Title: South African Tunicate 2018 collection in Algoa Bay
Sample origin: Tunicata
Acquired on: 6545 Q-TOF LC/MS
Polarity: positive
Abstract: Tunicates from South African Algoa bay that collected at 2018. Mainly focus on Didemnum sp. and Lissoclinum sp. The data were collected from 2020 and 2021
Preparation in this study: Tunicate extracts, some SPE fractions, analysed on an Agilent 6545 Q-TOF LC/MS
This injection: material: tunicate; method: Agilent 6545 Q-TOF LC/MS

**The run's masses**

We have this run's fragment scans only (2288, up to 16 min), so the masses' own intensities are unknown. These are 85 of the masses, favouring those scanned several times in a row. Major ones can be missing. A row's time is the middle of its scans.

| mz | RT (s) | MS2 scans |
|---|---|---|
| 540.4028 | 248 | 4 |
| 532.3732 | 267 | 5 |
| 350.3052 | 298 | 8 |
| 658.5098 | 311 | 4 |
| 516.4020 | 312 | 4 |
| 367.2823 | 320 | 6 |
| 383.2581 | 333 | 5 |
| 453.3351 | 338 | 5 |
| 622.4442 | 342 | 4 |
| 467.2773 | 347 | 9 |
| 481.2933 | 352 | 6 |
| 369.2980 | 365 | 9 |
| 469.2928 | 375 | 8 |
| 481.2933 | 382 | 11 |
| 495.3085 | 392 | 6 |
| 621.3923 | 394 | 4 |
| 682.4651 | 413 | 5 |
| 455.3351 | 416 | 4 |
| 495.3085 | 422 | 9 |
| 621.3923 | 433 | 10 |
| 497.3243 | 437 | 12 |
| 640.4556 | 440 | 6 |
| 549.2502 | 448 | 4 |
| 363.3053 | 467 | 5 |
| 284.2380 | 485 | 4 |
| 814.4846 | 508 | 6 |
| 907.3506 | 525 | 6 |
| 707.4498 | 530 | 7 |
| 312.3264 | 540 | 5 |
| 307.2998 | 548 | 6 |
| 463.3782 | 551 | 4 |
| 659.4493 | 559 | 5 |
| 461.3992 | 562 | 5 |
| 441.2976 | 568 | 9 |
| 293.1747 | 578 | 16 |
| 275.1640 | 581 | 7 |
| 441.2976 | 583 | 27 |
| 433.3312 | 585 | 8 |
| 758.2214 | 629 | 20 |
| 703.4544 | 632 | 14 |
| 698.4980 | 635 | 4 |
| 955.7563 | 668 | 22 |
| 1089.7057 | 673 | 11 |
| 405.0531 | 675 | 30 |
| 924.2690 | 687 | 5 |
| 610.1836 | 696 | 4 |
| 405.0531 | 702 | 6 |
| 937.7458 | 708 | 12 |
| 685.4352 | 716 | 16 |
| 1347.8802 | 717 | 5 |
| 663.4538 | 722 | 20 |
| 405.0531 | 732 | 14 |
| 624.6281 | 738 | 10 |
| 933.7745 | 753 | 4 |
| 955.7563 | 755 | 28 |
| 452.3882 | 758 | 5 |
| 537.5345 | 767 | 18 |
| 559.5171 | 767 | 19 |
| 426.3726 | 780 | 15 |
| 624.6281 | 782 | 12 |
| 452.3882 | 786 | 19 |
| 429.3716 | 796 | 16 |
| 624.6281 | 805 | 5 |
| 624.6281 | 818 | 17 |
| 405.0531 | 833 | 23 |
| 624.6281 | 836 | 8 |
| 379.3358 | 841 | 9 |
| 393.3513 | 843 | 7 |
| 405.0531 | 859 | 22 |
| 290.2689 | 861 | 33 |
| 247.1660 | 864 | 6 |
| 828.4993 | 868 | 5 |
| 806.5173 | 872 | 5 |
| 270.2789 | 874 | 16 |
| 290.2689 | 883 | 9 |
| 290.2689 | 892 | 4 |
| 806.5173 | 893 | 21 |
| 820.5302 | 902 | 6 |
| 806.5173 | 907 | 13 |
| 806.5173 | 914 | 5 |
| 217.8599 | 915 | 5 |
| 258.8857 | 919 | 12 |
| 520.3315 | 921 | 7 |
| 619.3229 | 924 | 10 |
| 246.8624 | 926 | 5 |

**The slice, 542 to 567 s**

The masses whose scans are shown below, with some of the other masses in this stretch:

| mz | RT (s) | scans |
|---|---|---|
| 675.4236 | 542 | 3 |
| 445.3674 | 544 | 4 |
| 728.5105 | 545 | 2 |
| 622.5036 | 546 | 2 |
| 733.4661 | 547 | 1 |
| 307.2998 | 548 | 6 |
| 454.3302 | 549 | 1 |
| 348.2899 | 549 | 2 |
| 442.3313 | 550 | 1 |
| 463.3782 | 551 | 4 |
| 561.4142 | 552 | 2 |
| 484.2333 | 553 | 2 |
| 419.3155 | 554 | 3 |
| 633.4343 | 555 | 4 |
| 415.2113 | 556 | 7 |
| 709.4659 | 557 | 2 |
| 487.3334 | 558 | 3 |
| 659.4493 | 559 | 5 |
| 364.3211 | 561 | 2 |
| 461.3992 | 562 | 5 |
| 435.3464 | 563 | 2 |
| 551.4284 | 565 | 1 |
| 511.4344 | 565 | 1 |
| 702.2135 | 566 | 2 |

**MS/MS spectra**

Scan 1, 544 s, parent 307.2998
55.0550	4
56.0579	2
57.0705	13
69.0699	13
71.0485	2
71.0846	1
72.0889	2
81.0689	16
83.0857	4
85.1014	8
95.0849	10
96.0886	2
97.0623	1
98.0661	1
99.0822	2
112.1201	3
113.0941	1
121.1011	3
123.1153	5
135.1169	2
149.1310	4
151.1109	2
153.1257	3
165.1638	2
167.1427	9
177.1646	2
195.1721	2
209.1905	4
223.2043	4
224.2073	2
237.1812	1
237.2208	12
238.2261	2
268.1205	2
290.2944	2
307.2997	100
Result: Ion formula probably C21H39O+.
Fragment ions: 55.0550: C4H7+; 57.0705: C4H9+; 69.0699: C5H9+; 71.0485: C4H7O+; 71.0846: C5H11+; 81.0689: C6H9+; 83.0857: C6H11+; 85.1014: C6H13+; 95.0849: C7H11+; 121.1011: C9H13+; 135.1169: C10H15+; 151.1109: C10H15O+; 165.1638: C12H21+; 167.1427: C11H19O+; 177.1646: C13H21+; 209.1905: C14H25O+; 223.2043: C15H27O+; 237.2208: C16H29O+; 307.2997: C21H39O+ (precursor)

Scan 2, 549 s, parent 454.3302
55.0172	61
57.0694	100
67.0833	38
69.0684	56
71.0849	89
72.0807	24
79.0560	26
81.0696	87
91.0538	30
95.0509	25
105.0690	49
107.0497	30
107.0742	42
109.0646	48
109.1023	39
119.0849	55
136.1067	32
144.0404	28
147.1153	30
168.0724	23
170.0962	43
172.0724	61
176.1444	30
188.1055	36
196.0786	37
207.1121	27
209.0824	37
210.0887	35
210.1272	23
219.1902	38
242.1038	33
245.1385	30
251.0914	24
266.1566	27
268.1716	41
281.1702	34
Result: By mass alone: 170.0962 C12H12N+, 119.0849 C9H11+, 107.0497 C7H7O+, 105.0690 C8H9+, 91.0538 C7H7+, 81.0696 C6H9+, 72.0807 C4H10N+, 71.0849 C5H11+, 57.0694 C4H9+, 55.0172 C3H3O+. Possible markers: 91.0538 (benzyl or tropylium).

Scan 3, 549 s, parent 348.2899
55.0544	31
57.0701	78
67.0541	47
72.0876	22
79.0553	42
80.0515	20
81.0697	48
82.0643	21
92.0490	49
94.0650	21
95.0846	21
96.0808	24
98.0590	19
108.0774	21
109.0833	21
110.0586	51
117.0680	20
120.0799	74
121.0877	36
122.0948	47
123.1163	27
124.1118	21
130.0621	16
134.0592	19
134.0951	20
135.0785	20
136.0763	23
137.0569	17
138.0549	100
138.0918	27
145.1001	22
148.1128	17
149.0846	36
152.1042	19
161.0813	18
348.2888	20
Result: Composition C22H38NO2+; not identified further. This scan alone may not settle the call.
Fragment ions: 55.0544: C4H7+; 57.0701: C4H9+; 67.0541: C5H7+; 81.0697: C6H9+; 82.0643: C5H8N+; 92.0490: C6H6N+; 94.0650: C6H8N+; 95.0846: C7H11+; 96.0808: C6H10N+; 98.0590: C5H8NO+; 120.0799: C8H10N+; 121.0877: C8H11N+•; 123.1163: C9H15+; 124.1118: C8H14N+; 134.0592: C8H8NO+; 136.0763: C8H10NO+; 138.0549: C7H8NO2+; 138.0918: C8H12NO+; 145.1001: C11H13+; 148.1128: C10H14N+; 348.2888: C22H38NO2+ (precursor)

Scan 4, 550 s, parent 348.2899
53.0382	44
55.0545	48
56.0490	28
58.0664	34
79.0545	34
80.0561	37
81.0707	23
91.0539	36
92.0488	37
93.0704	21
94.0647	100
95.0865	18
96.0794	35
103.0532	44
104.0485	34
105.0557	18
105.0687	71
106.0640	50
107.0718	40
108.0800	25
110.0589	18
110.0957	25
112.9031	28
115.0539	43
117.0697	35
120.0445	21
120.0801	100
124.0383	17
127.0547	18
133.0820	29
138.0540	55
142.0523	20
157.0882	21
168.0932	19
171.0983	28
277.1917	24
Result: Composition C22H38NO2+; not identified further.
Fragment ions: 53.0382: C4H5+; 55.0545: C4H7+; 56.0490: C3H6N+; 79.0545: C6H7+; 81.0707: C6H9+; 91.0539: C7H7+; 92.0488: C6H6N+; 93.0704: C7H9+; 94.0647: C6H8N+; 103.0532: C8H7+; 104.0485: C7H6N+; 108.0800: C7H10N+; 110.0957: C7H12N+; 115.0539: C9H7+; 117.0697: C9H9+; 120.0445: C7H6NO+; 120.0801: C8H10N+; 124.0383: C6H6NO2+; 127.0547: C10H7+; 138.0540: C7H8NO2+; 157.0882: C11H11N+•; 168.0932: C13H12+•

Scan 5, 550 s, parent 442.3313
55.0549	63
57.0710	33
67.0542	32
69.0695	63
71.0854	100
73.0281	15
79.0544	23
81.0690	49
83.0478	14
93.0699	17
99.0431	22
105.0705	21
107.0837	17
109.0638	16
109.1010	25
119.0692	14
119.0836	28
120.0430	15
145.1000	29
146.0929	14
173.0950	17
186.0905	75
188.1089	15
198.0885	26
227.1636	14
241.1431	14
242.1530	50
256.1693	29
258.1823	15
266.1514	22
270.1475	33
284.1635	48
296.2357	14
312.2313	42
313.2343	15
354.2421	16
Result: Ion formula probably C28H44NO3+.
Fragment ions: 55.0549: C4H7+; 67.0542: C5H7+; 69.0695: C5H9+; 71.0854: C5H11+; 73.0281: C3H5O2+; 79.0544: C6H7+; 81.0690: C6H9+; 93.0699: C7H9+; 99.0431: C5H7O2+; 105.0705: C8H9+; 109.0638: C7H9O+; 109.1010: C8H13+; 119.0692: C5H11O3+; 186.0905: C12H12NO+; 227.1636: C13H23O3+; 242.1530: C16H20NO+; 256.1693: C17H22NO+; 270.1475: C17H20NO2+; 284.1635: C18H22NO2+; 296.2357: C21H30N+; 312.2313: C21H30NO+; 354.2421: C23H32NO2+

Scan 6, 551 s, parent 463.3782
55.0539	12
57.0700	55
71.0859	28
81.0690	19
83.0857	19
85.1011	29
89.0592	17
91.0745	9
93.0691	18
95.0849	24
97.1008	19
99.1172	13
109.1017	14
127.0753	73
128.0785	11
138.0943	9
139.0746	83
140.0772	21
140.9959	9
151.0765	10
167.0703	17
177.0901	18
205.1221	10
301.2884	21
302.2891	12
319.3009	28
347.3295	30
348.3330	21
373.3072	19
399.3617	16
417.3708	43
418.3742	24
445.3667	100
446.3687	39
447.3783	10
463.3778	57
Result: Composition C29H51O4+; not identified further.
Fragment ions: 55.0539: C4H7+; 57.0700: C4H9+; 71.0859: C5H11+; 81.0690: C6H9+; 83.0857: C6H11+; 85.1011: C6H13+; 91.0745: C4H11O2+; 93.0691: C7H9+; 95.0849: C7H11+; 97.1008: C7H13+; 99.1172: C7H15+; 109.1017: C8H13+; 127.0753: C7H11O2+; 139.0746: C8H11O2+; 167.0703: C9H11O3+; 177.0901: C11H13O2+; 205.1221: C13H17O2+; 301.2884: C22H37+; 319.3009: C22H39O+; 347.3295: C24H43O+; 399.3617: C28H47O+; 417.3708: C28H49O2+; 445.3667: C29H49O3+; 463.3778: C29H51O4+ (precursor)

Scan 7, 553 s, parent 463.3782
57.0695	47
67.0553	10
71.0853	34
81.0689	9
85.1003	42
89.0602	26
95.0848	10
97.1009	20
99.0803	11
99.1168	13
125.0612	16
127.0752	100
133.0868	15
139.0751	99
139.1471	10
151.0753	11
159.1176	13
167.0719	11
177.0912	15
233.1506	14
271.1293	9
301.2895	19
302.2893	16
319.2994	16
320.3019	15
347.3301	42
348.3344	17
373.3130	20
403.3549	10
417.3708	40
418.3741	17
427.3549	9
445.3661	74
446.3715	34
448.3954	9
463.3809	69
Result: Composition C29H51O4+; not identified further.
Fragment ions: 57.0695: C4H9+; 71.0853: C5H11+; 81.0689: C6H9+; 85.1003: C6H13+; 95.0848: C7H11+; 97.1009: C7H13+; 99.0803: C6H11O+; 99.1168: C7H15+; 127.0752: C7H11O2+; 139.0751: C8H11O2+; 139.1471: C10H19+; 151.0753: C9H11O2+; 159.1176: C12H15+; 177.0912: C11H13O2+; 301.2895: C22H37+; 319.2994: C22H39O+; 347.3301: C24H43O+; 403.3549: C27H47O2+; 417.3708: C28H49O2+; 427.3549: C29H47O2+; 445.3661: C29H49O3+; 463.3809: C29H51O4+ (precursor)
Possible structures for C29H50O4 [M+H]+ (probability): CC1=C(C)C(=O)C2(CCC(C)(O)CCCC(C)CCCC(C)CCCC(C)C)OC2(C)C1=O (13%); Alpha-Tocospiro A, CC(=O)C1(O)C(C)=C(C)C(=O)C12CCC(C)(CCCC(C)CCCC(C)CCCC(C)C)O2 (13%); CC1=C(CCC(C)(O)CCCC(C)CCCC(C)CCCC(C)C)C(=O)C2(C)OC2(C)C1=O (10%); CC1=C2CCC(C)(CCCC(C)CCCC(C)CCCC(C)C)OC23OC3(C)C(C)(O)C1=O (8%); CC1=C(C)C(=O)C2(C)OC(C)(CCCC(C)CCCC(C)CCCC(C)C)CCC2(O)C1=O (7%); other (49%)

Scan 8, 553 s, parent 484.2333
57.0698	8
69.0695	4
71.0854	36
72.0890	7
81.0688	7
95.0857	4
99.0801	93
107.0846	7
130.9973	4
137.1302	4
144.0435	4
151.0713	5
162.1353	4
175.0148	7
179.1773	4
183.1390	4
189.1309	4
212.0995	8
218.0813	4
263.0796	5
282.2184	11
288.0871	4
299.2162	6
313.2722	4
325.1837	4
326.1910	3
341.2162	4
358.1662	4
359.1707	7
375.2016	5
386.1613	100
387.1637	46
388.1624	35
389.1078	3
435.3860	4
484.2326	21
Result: By mass alone: 107.0846 C8H11+, 71.0854 C5H11+, 57.0698 C4H9+.

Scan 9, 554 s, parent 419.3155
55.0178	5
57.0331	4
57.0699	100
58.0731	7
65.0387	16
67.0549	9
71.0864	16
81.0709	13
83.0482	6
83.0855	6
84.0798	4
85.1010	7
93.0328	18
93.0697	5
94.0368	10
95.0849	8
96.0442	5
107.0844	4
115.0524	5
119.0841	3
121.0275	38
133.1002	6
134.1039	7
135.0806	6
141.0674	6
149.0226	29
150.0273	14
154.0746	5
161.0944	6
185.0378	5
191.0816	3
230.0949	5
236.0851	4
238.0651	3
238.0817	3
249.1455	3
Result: Likely formula C26H42O4 ([M+H]+, ion C26H43O4+). Class: Benzene and substituted derivatives.
Fragment ions: 55.0178: C3H3O+; 57.0699: C4H9+; 65.0387: C5H5+; 67.0549: C5H7+; 71.0864: C5H11+; 83.0482: C5H7O+; 83.0855: C6H11+; 85.1010: C6H13+; 93.0328: C6H5O+; 93.0697: C7H9+; 95.0849: C7H11+; 121.0275: C7H5O2+; 133.1002: C10H13+; 135.0806: C9H11O+; 149.0226: C8H5O3+
Possible structures for C26H42O4 [M+H]+ (probability): Diisononyl phthalate, CC(C)CCCCCCOC(=O)c1ccccc1C(=O)OCCCCCCC(C)C (6%); Bis(3,5,5-trimethylhexyl) phthalate, CC(CCOC(=O)c1ccccc1C(=O)OCCC(C)CC(C)(C)C)CC(C)(C)C (5%); CC(C)CCCCCCCOC(=O)c1ccccc1C(=O)OCCCCCC(C)C (4%); other (85%)

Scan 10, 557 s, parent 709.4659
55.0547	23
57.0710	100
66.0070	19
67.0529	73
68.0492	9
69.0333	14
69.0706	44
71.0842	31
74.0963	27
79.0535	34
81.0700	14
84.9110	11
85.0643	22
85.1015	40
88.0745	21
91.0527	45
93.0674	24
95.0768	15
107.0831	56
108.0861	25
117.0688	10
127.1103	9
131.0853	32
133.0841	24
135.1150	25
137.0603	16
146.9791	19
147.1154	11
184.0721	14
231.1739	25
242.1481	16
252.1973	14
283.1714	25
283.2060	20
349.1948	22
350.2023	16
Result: By mass alone: 137.0603 C8H9O2+, 131.0853 C10H11+, 85.1015 C6H13+, 81.0700 C6H9+, 79.0535 C6H7+, 74.0963 C4H12N+, 69.0706 C5H9+, 68.0492 C4H6N+, 55.0547 C4H7+.

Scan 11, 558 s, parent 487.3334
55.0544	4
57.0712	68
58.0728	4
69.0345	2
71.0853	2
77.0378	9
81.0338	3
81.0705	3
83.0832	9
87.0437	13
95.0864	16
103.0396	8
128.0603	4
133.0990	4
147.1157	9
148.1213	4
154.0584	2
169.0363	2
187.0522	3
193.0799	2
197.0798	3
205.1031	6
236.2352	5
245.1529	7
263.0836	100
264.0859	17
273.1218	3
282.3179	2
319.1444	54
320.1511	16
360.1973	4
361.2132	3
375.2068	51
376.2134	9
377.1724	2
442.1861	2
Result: Likely formula C30H47O3P ([M+H]+, ion C30H48O3P+). Class: Benzene and substituted derivatives.
Fragment ions: 55.0544: C4H7+; 77.0378: C6H5+; 95.0864: C7H11+; 263.0836: C14H16O3P+; 319.1444: C18H24O3P+; 375.2068: C22H32O3P+

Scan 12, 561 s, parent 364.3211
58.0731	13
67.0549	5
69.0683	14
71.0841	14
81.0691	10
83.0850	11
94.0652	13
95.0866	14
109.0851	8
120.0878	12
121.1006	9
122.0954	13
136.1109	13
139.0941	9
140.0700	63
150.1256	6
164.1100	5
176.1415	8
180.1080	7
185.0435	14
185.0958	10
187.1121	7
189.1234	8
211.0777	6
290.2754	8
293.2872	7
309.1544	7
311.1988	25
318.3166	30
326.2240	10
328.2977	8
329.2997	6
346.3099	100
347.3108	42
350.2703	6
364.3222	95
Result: Composition C23H42NO2+; not identified further.
Fragment ions: 67.0549: C5H7+; 81.0691: C6H9+; 83.0850: C6H11+; 94.0652: C6H8N+; 121.1006: C9H13+; 122.0954: C8H12N+; 140.0700: C7H10NO2+; 187.1121: C13H15O+; 318.3166: C22H40N+; 346.3099: C23H40NO+; 364.3222: C23H42NO2+ (precursor)

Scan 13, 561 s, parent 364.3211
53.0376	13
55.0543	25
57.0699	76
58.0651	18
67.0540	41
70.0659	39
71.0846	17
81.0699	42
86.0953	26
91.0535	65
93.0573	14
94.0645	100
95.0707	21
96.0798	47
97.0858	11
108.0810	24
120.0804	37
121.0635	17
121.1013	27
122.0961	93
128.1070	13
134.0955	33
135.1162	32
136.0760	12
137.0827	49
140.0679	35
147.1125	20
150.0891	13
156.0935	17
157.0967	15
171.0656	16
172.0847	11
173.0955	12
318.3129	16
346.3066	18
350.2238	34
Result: Composition C23H42NO2+; not identified further. This scan alone may not settle the call.
Fragment ions: 53.0376: C4H5+; 55.0543: C4H7+; 57.0699: C4H9+; 58.0651: C3H8N+; 67.0540: C5H7+; 70.0659: C4H8N+; 71.0846: C5H11+; 81.0699: C6H9+; 91.0535: C7H7+; 94.0645: C6H8N+; 96.0798: C6H10N+; 108.0810: C7H10N+; 120.0804: C8H10N+; 121.1013: C9H13+; 122.0961: C8H12N+; 128.1070: C7H14NO+; 134.0955: C9H12N+; 135.1162: C10H15+; 136.0760: C8H10NO+; 137.0827: C8H11NO+•; 156.0935: C12H12+•; 173.0955: C12H13O+

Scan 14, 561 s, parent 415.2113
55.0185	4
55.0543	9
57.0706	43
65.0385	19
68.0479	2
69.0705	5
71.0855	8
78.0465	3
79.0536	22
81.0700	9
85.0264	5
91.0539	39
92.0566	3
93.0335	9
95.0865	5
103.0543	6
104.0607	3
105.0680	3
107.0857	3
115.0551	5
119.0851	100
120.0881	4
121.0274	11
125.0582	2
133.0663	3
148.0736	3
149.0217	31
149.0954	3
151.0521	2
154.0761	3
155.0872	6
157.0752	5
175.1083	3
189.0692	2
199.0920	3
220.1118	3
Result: Composition C24H31O6+; not identified further.
Fragment ions: 55.0543: C4H7+; 57.0706: C4H9+; 65.0385: C5H5+; 69.0705: C5H9+; 71.0855: C5H11+; 79.0536: C6H7+; 81.0700: C6H9+; 91.0539: C7H7+; 93.0335: C6H5O+; 103.0543: C8H7+; 115.0551: C9H7+; 119.0851: C9H11+; 121.0274: C7H5O2+

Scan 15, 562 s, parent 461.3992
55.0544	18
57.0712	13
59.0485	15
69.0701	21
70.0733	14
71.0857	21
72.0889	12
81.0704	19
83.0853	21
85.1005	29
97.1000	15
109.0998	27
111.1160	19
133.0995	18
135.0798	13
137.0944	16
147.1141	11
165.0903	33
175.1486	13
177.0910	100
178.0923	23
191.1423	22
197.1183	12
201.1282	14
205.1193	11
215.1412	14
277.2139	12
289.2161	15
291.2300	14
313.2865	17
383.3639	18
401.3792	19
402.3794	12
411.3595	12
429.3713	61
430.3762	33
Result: Composition C30H53O3+; not identified further.
Fragment ions: 55.0544: C4H7+; 59.0485: C3H7O+; 69.0701: C5H9+; 71.0857: C5H11+; 81.0704: C6H9+; 83.0853: C6H11+; 85.1005: C6H13+; 111.1160: C8H15+; 135.0798: C9H11O+; 165.0903: C10H13O2+; 175.1486: C13H19+; 177.0910: C11H13O2+; 191.1423: C13H19O+; 201.1282: C14H17O+; 289.2161: C19H29O2+; 401.3792: C28H49O+; 429.3713: C29H49O2+

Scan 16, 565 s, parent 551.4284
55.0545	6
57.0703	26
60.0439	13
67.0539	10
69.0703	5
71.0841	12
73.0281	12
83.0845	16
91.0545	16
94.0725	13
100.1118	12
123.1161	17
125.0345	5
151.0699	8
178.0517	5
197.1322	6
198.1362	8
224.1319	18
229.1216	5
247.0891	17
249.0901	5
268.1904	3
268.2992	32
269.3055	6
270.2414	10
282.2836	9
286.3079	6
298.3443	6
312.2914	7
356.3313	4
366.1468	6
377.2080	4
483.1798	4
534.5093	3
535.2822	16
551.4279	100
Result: By mass alone: 125.0345 C5H5N2O2+, 123.1161 C9H15+, 100.1118 C6H14N+, 91.0545 C7H7+, 73.0281 C3H5O2+, 69.0703 C5H9+, 67.0539 C5H7+, 60.0439 C2H6NO+, 57.0703 C4H9+, 55.0545 C4H7+. Possible markers: 91.0545 (benzyl or tropylium).

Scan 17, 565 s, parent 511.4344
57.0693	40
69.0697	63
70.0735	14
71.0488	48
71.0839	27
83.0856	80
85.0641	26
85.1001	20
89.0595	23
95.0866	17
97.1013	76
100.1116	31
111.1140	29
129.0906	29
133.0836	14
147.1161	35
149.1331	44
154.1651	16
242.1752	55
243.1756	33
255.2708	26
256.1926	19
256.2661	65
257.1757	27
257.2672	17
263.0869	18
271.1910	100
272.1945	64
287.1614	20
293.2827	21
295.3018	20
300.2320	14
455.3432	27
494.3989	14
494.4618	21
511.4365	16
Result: By mass alone: 149.1331 C11H17+, 147.1161 C11H15+, 100.1116 C6H14N+, 97.1013 C7H13+, 89.0595 C4H9O2+, 83.0856 C6H11+, 69.0697 C5H9+, 57.0693 C4H9+. Possible markers: 89.0595 (polyethylene glycol unit).

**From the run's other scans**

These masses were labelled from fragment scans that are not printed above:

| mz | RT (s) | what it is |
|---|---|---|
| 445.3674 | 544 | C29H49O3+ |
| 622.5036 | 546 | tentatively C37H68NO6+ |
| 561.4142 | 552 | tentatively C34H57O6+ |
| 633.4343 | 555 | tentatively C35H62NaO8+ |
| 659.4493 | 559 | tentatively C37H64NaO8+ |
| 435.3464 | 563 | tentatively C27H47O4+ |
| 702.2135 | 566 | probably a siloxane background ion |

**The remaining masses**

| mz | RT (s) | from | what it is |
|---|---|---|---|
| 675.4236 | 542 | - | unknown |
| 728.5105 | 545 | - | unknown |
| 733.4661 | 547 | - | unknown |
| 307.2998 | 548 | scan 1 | tentatively C21H39O+ |
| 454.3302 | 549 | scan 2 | unknown |
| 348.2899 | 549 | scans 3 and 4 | probably C22H38NO2+ |
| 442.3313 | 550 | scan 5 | tentatively C28H44NO3+ |
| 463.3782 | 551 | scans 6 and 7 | C29H51O4+ |
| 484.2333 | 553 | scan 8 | unknown |
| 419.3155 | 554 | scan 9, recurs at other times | probably C26H42O4 [M+H]+ (perhaps background, or a peak's tail) |
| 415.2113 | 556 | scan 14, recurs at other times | C24H31O6+ (perhaps background, or a peak's tail) |
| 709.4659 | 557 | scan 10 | unknown |
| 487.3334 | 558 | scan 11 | probably C30H47O3P [M+H]+ |
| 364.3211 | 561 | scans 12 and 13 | C23H42NO2+ |
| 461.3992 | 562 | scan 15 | C30H53O3+ |
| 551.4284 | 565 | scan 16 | unknown |
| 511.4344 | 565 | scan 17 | unknown |